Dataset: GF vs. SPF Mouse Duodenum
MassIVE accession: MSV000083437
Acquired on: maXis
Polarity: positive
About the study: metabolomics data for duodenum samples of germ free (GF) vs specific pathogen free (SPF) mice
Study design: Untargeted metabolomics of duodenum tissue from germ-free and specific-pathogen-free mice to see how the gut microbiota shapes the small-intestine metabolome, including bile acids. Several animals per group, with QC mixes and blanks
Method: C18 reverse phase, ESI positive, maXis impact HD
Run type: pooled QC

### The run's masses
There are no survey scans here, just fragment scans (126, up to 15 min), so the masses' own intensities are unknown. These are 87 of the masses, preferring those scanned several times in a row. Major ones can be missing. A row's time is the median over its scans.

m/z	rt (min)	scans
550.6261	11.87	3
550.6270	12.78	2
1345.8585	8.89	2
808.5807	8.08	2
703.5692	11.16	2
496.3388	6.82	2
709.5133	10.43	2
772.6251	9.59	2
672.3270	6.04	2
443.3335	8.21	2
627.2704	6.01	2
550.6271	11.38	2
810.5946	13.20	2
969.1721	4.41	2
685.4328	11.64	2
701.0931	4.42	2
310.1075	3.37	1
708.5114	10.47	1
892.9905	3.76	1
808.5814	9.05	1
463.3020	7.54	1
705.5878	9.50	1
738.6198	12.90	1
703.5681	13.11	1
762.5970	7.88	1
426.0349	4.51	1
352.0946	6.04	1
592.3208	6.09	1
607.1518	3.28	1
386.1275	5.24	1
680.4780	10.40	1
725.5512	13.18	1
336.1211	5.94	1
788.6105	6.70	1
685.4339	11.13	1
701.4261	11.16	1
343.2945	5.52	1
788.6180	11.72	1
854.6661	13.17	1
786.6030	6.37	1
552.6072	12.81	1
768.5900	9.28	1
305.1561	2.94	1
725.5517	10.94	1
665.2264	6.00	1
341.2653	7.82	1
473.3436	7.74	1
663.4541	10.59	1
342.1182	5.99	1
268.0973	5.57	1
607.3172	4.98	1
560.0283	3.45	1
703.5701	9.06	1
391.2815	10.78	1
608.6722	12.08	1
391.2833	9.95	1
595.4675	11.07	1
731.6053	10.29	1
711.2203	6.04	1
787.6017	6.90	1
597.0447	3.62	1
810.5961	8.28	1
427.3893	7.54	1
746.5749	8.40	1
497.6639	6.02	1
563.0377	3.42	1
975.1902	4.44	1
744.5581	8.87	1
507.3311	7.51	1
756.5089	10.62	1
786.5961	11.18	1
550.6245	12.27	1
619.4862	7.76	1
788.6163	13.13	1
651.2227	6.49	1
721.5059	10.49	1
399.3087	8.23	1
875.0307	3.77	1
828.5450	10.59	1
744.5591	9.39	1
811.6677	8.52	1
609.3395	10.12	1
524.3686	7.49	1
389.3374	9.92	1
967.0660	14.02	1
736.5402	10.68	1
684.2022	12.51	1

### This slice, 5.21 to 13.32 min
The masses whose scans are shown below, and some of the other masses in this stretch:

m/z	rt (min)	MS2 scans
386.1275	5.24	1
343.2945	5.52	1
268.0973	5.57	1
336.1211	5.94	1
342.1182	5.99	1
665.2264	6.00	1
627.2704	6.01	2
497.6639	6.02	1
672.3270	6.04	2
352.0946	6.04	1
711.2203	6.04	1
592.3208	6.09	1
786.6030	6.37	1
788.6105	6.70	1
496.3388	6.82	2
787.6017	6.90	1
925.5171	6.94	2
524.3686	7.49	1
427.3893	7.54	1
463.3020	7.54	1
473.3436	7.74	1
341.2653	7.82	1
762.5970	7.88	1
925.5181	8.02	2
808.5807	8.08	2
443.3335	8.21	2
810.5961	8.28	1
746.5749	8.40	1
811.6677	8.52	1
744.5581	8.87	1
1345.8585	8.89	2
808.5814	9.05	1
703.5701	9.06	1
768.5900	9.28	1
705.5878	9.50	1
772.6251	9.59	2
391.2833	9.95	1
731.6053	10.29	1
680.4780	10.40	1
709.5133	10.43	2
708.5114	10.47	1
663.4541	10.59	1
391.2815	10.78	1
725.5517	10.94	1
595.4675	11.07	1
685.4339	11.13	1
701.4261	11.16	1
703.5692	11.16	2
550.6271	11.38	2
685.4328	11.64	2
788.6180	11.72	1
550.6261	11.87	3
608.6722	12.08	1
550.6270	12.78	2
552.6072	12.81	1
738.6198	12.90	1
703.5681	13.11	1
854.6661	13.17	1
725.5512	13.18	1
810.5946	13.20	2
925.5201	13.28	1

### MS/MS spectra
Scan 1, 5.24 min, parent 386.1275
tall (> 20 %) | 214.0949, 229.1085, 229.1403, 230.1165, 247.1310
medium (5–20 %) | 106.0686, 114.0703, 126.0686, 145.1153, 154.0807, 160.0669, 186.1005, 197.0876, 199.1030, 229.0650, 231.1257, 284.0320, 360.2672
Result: No confident match or formula.

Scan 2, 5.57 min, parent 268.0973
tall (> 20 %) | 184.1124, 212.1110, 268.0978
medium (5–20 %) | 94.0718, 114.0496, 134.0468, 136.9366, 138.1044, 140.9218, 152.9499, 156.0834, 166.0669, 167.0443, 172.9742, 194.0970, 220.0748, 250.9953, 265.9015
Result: Ion formula probably C16H14NO3+.

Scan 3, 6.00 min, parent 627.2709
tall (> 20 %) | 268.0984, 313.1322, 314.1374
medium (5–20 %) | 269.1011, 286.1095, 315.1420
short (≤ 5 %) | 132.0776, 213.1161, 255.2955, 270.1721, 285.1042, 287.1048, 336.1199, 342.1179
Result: Ion formula C36H39N2O8+; adduct and structure open.
Peak formulas, by exact mass: 314.1374 = C18H20NO4+; 313.1322 = C21H17N2O+; 268.0984 = C19H12N2+•

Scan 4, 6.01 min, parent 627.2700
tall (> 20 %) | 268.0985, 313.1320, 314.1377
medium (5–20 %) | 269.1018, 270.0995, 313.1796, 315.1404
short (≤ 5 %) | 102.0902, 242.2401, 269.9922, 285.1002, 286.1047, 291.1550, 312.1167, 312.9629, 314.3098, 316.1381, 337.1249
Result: Ion formula C36H39N2O8+; adduct and structure open.
Peak formulas, by exact mass: 316.1381 = C14H22NO7+; 314.1377 = C18H20NO4+; 313.1796 = C20H25O3+; 313.1320 = C21H17N2O+; 268.0985 = C19H12N2+•

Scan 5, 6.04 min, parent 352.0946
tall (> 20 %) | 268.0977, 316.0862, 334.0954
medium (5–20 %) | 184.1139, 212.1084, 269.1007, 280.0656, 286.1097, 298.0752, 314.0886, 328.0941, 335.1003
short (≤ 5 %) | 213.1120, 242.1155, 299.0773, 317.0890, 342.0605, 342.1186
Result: Likely Coumarin 314, CCOC(=O)c1cc2cc3c4c(c2oc1=O)CCCN4CCC3 (C18H19NO4, [M+K]+).

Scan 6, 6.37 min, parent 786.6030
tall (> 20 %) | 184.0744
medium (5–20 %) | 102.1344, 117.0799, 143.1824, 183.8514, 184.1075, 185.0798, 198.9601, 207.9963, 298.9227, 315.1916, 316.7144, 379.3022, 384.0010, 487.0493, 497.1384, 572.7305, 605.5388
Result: [M+H]+ of PC 36:2, C44H84NO8P (rule-based lipid annotation).

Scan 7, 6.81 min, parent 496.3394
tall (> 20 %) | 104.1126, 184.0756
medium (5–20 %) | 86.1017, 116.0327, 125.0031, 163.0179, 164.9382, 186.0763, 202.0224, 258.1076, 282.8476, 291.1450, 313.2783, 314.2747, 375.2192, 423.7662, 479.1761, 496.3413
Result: Ion formula C24H51NO7P+; adduct and structure open. Class: Glycerophospholipids.
Peak formulas, by exact mass: 496.3413 = C24H51NO7P+ precursor; 186.0763 = C8H12NO4+; 184.0756 = C12H10NO+

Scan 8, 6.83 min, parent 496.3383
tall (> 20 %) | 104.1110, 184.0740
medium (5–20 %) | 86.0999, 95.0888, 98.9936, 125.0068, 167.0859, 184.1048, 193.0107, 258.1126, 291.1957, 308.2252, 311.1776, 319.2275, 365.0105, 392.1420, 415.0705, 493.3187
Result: Ion formula probably C24H51NO7P+.

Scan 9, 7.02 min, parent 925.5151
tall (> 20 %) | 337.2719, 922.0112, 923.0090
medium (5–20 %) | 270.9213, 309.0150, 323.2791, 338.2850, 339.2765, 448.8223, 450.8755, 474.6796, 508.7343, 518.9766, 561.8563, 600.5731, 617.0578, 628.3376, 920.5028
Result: Ion formula probably C45H83O15P2+. This scan alone may not settle the call. Much of the strong signal is not assigned to this ion.

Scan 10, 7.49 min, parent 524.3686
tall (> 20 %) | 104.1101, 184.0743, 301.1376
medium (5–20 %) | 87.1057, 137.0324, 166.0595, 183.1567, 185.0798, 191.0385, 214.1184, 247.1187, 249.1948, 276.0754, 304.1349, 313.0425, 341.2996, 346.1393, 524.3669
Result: Ion formula probably C26H55NO7P+.

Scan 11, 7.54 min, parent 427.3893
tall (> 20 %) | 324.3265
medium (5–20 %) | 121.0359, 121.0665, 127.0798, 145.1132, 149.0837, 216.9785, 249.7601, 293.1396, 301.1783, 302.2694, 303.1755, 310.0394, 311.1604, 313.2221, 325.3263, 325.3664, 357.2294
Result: Ion formula probably C25H51N2O3+.

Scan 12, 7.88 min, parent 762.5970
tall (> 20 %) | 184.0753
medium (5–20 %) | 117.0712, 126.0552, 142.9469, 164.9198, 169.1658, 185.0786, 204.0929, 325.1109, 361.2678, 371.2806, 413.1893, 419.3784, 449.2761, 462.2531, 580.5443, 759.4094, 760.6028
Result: Ion formula probably C42H85NO8P+. The call may need more than this one scan.
Peak formulas, by exact mass: 580.5443 = C40H70NO+; 371.2806 = C21H39O5+; 184.0753 = C12H10NO+; 126.0552 = C6H8NO2+

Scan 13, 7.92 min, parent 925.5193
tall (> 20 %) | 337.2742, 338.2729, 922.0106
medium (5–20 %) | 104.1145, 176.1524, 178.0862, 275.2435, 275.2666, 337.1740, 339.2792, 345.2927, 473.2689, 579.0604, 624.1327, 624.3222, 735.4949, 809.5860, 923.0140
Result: Tentatively CCCCCC=CCC=CCCCCCCCC(=O)OCC(O)COP(=O)(O)OCC(O)COP(=O)(O)OCC(O)COC(=O)CCCCCCCC=CCC=CCCCCC or a related isomer (C45H82O15P2, [M+H]+).
Candidates for C45H82O15P2 [M+H]+, with the chance of each: CCCCCC=CCC=CCCCCCCCC(=O)OCC(O)COP(=O)(O)OCC(O)COP(=O)(O)OCC(O)COC(=O)CCCCCCCC=CCC=CCCCCC, p=0.43; DLCL 36:4, CCCCCC=CC=CCCCCCCCCC(=O)OCC(O)COP(=O)(O)OCC(O)COP(=O)(O)OCC(O)COC(=O)CCCCCCCCC=CC=CCCCCC, p=0.05; CCCCCC=CCC=CCC=CCCCCC(=O)OCC(O)COP(=O)(O)OCC(O)COP(=O)(O)OCC(O)COC(=O)CCCCCCCC=CCCCCCCCC, p=0.05; CCC=CCC=CCC=CCCCCCCCC(=O)OCC(O)COP(=O)(O)OCC(O)COP(=O)(O)OCC(O)COC(=O)CCCCCCCC=CCCCCCCCC, p=0.04; CCC=CCC=CCC=CCCCCCCCC(=O)OCC(O)COP(=O)(O)OCC(O)COP(=O)(O)OCC(O)COC(=O)CCCCCCCCCC=CCCCCCC, p=0.04; none of these, p=0.39
Peak formulas, by exact mass: 473.2689 = C31H37O4+; 337.2742 = C21H37O3+

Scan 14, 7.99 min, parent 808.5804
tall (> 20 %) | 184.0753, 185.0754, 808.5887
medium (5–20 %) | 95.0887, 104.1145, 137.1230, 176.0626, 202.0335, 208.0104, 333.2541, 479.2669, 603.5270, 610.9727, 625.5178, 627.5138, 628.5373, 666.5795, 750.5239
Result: Ion formula probably C44H84NNaO8P+.
Peak formulas, by exact mass: 808.5887 = C44H84NNaO8P+ precursor; 184.0753 = C12H10NO+

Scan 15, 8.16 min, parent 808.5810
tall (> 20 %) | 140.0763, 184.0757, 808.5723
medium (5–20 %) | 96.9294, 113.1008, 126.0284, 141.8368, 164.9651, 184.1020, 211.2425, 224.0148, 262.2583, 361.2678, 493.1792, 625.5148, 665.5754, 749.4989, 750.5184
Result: Ion formula probably C44H84NNaO8P+. Another ion of the same compound would help confirm this.

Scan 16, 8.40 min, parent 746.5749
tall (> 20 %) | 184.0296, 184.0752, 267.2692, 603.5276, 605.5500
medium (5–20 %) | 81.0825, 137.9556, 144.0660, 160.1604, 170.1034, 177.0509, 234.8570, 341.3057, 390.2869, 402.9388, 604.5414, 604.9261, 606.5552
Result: Not annotated.

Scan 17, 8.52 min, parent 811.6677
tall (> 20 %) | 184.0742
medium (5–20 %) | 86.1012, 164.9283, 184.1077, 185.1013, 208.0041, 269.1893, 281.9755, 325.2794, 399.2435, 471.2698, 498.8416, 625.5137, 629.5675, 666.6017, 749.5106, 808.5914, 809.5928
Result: Level 3: SM 42:3;O2 | C47H91N2O6P | [M+H]+.
Peak formulas, by exact mass: 629.5675 = C45H73O+; 269.1893 = C19H25O+; 184.0742 = C5H15NO4P+

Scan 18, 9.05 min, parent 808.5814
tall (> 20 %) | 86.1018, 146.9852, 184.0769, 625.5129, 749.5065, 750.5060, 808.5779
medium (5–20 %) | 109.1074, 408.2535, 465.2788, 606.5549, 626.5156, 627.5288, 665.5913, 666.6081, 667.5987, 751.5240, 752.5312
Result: Ion formula C44H84NNaO8P+; adduct and structure open.
Peak formulas, by exact mass: 808.5779 = C44H84NNaO8P+ precursor; 751.5240 = C41H77NaO8P+; 750.5060 = C40H74NNaO8P+; 749.5065 = C41H75NaO8P+; 667.5987 = C43H80NaO3+; 408.2535 = C26H34NO3+

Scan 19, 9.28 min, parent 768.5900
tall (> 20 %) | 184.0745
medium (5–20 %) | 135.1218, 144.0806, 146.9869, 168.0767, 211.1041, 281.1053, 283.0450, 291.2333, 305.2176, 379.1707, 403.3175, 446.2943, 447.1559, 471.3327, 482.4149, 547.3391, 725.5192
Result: Ion formula probably C44H83NO7P+.

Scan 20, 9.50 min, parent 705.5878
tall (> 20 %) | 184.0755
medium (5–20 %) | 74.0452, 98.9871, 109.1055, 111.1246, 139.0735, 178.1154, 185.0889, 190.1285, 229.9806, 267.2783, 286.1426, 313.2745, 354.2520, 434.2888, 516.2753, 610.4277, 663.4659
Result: C39H82N2O6P+; most likely C39H81N2O6P as [M+H]+. No structure assigned.
Peak formulas, by exact mass: 313.2745 = C19H37O3+; 267.2783 = C17H35N2+; 184.0755 = C12H10NO+

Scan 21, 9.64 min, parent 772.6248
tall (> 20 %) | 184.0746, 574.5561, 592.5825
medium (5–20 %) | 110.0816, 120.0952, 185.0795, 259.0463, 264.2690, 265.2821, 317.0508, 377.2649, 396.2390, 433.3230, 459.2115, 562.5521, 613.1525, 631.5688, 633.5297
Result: Level 3: PC O-36:2 | C44H86NO7P | [M+H]+.
Peak formulas, by exact mass: 631.5688 = C41H75O4+; 592.5825 = C42H74N+; 574.5561 = C38H72NO2+; 264.2690 = C18H34N+

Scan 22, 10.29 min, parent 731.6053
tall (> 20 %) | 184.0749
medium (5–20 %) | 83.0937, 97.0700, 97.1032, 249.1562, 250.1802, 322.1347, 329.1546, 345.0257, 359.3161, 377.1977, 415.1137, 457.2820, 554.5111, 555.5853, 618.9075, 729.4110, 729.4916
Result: Ion formula probably C41H84N2O6P+.
Peak formulas, by exact mass: 555.5853 = C40H75+; 250.1802 = C15H24NO2+; 184.0749 = C12H10NO+

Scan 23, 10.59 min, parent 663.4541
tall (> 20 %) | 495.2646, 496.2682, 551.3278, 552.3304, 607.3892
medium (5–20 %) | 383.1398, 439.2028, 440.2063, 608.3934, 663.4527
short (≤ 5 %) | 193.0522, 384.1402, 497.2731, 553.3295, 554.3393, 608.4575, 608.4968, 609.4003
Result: [M+H]+, C42H63O4P, c1(C(C)(C)C)ccc(OP(=O)(Oc2ccc(C(C)(C)C)cc2C(C)(C)C)Oc2ccc(C(C)(C)C)cc2C(C)(C)C)c(C(C)(C)C)c1, Tris(2,4-di-tert-butylphenyl)phosphate [level 2] A positional isomer or stereoisomer could give the same spectrum.
Peak formulas, by exact mass: 663.4527 = C42H64O4P+ precursor; 607.3892 = C38H56O4P+; 551.3278 = C34H48O4P+; 495.2646 = C30H40O4P+; 439.2028 = C26H32O4P+; 383.1398 = C22H24O4P+

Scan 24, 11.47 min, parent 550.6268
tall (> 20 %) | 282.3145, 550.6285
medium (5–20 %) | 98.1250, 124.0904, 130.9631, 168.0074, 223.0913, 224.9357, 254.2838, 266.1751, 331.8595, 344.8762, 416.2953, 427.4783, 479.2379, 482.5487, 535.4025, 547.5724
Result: Ion formula probably C38H80N+. Much of the strong signal is not assigned to this ion.

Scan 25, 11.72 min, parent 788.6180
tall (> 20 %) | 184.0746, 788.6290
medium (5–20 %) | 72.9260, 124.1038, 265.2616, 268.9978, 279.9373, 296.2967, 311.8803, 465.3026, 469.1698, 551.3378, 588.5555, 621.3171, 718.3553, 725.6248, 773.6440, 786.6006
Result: [M+H]+ of PC 36:1, C44H86NO8P (rule-based lipid annotation).
Peak formulas, by exact mass: 588.5555 = C35H74NO5+

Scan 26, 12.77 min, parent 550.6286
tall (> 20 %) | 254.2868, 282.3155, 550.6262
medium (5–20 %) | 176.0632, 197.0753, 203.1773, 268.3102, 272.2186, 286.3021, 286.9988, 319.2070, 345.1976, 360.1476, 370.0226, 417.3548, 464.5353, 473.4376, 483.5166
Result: Ion formula probably C38H80N+. Much of the strong signal is not assigned to this ion.

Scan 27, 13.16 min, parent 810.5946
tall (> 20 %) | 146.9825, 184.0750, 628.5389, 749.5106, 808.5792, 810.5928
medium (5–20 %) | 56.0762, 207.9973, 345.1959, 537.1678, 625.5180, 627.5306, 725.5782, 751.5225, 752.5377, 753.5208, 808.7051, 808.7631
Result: Ion formula C44H86NNaO8P+; adduct and structure open. Another ion of the same compound would help confirm this.
Peak formulas, by exact mass: 810.5928 = C44H86NNaO8P+ precursor; 751.5225 = C41H77NaO8P+; 628.5389 = C35H76NNaO4P+; 627.5306 = C39H72NaO4+; 207.9973 = C3H8NNaO6P+; 184.0750 = C12H10NO+; 146.9825 = C2H5NaO4P+

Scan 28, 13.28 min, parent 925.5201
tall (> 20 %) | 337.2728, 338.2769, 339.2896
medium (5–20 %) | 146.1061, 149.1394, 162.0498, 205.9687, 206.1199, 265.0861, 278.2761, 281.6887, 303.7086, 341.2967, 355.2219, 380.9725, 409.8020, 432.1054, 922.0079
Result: Likely CCCCCC=CCC=CCCCCCCCC(=O)OCC(O)COP(=O)(O)OCC(O)COP(=O)(O)OCC(O)COC(=O)CCCCCCCC=CCC=CCCCCC or a close isomer (C45H82O15P2, [M+H]+).

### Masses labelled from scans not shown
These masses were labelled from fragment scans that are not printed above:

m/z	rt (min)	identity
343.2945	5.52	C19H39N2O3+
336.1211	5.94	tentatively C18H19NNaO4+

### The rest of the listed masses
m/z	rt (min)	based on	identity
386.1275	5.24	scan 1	unknown
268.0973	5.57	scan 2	tentatively C16H14NO3+
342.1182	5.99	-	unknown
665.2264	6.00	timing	probably [2M+K]+ of the molecule that gives 352.0946 (likely Coumarin 314), usually a lab contaminant
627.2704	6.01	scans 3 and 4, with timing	probably [2M+H]+ of the molecule that gives 352.0946 (likely Coumarin 314), usually a lab contaminant
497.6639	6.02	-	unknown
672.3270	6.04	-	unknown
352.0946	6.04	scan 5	likely Coumarin 314, C18H19NO4 [M+K]+, usually a lab contaminant
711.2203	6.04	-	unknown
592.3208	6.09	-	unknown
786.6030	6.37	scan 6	PC 36:2, C44H84NO8P [M+H]+
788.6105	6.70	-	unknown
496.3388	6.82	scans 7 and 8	C24H51NO7P+
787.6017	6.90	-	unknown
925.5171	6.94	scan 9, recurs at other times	tentatively C45H83O15P2+ (the spectrum may be mixed) (perhaps background, or a peak's tail)
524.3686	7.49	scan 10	tentatively C26H55NO7P+
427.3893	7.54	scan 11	tentatively C25H51N2O3+
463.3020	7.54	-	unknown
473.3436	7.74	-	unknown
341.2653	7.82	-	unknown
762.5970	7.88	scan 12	tentatively C42H85NO8P+
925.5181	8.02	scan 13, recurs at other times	tentatively CCCCCC=CCC=CCCCCCCCC(=O)OCC(O)COP(=O)(O)OCC(O)COP(=O)(O)OCC(O)COC(=O)CCCCCCCC=CCC=CCCCCC or an isomer, C45H82O15P2 [M+H]+ (perhaps background, or a peak's tail)
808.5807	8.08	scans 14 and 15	tentatively C44H84NNaO8P+
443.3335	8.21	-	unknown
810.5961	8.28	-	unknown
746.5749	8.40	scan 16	unknown
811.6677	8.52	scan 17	SM 42:3;O2, C47H91N2O6P [M+H]+
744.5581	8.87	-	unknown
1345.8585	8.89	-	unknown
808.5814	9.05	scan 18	C44H84NNaO8P+
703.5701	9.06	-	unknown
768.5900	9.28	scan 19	tentatively C44H83NO7P+
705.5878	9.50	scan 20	probably C39H81N2O6P [M+H]+
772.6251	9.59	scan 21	PC O-36:2, C44H86NO7P [M+H]+
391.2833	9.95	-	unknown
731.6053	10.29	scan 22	tentatively C41H84N2O6P+
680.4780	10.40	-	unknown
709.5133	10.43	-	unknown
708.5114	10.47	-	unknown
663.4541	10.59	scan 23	putatively Tris(2,4-di-tert-butylphenyl)phosphate, C42H63O4P [M+H]+, usually a lab contaminant
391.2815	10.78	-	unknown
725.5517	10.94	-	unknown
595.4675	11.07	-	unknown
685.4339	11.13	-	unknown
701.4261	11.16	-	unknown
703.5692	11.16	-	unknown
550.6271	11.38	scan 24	tentatively C38H80N+ (the spectrum may be mixed)
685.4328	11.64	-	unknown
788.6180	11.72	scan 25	PC 36:1, C44H86NO8P [M+H]+
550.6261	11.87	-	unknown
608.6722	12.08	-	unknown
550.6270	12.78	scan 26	tentatively C38H80N+ (the spectrum may be mixed)
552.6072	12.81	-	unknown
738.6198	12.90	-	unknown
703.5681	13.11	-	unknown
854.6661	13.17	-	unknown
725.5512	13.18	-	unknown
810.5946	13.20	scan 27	probably C44H86NNaO8P+
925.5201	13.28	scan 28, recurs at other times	likely CCCCCC=CCC=CCCCCCCCC(=O)OCC(O)COP(=O)(O)OCC(O)COP(=O)(O)OCC(O)COC(=O)CCCCCCCC=CCC=CCCCCC or an isomer, C45H82O15P2 [M+H]+ (perhaps background, or a peak's tail)

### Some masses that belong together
- At 6.04 min, 3 masses probably come from one molecule, likely Coumarin 314 (C18H19NO4), usually a lab contaminant: 352.0946 [M+K]+, 627.2704 [2M+H]+ and 665.2264 [2M+K]+.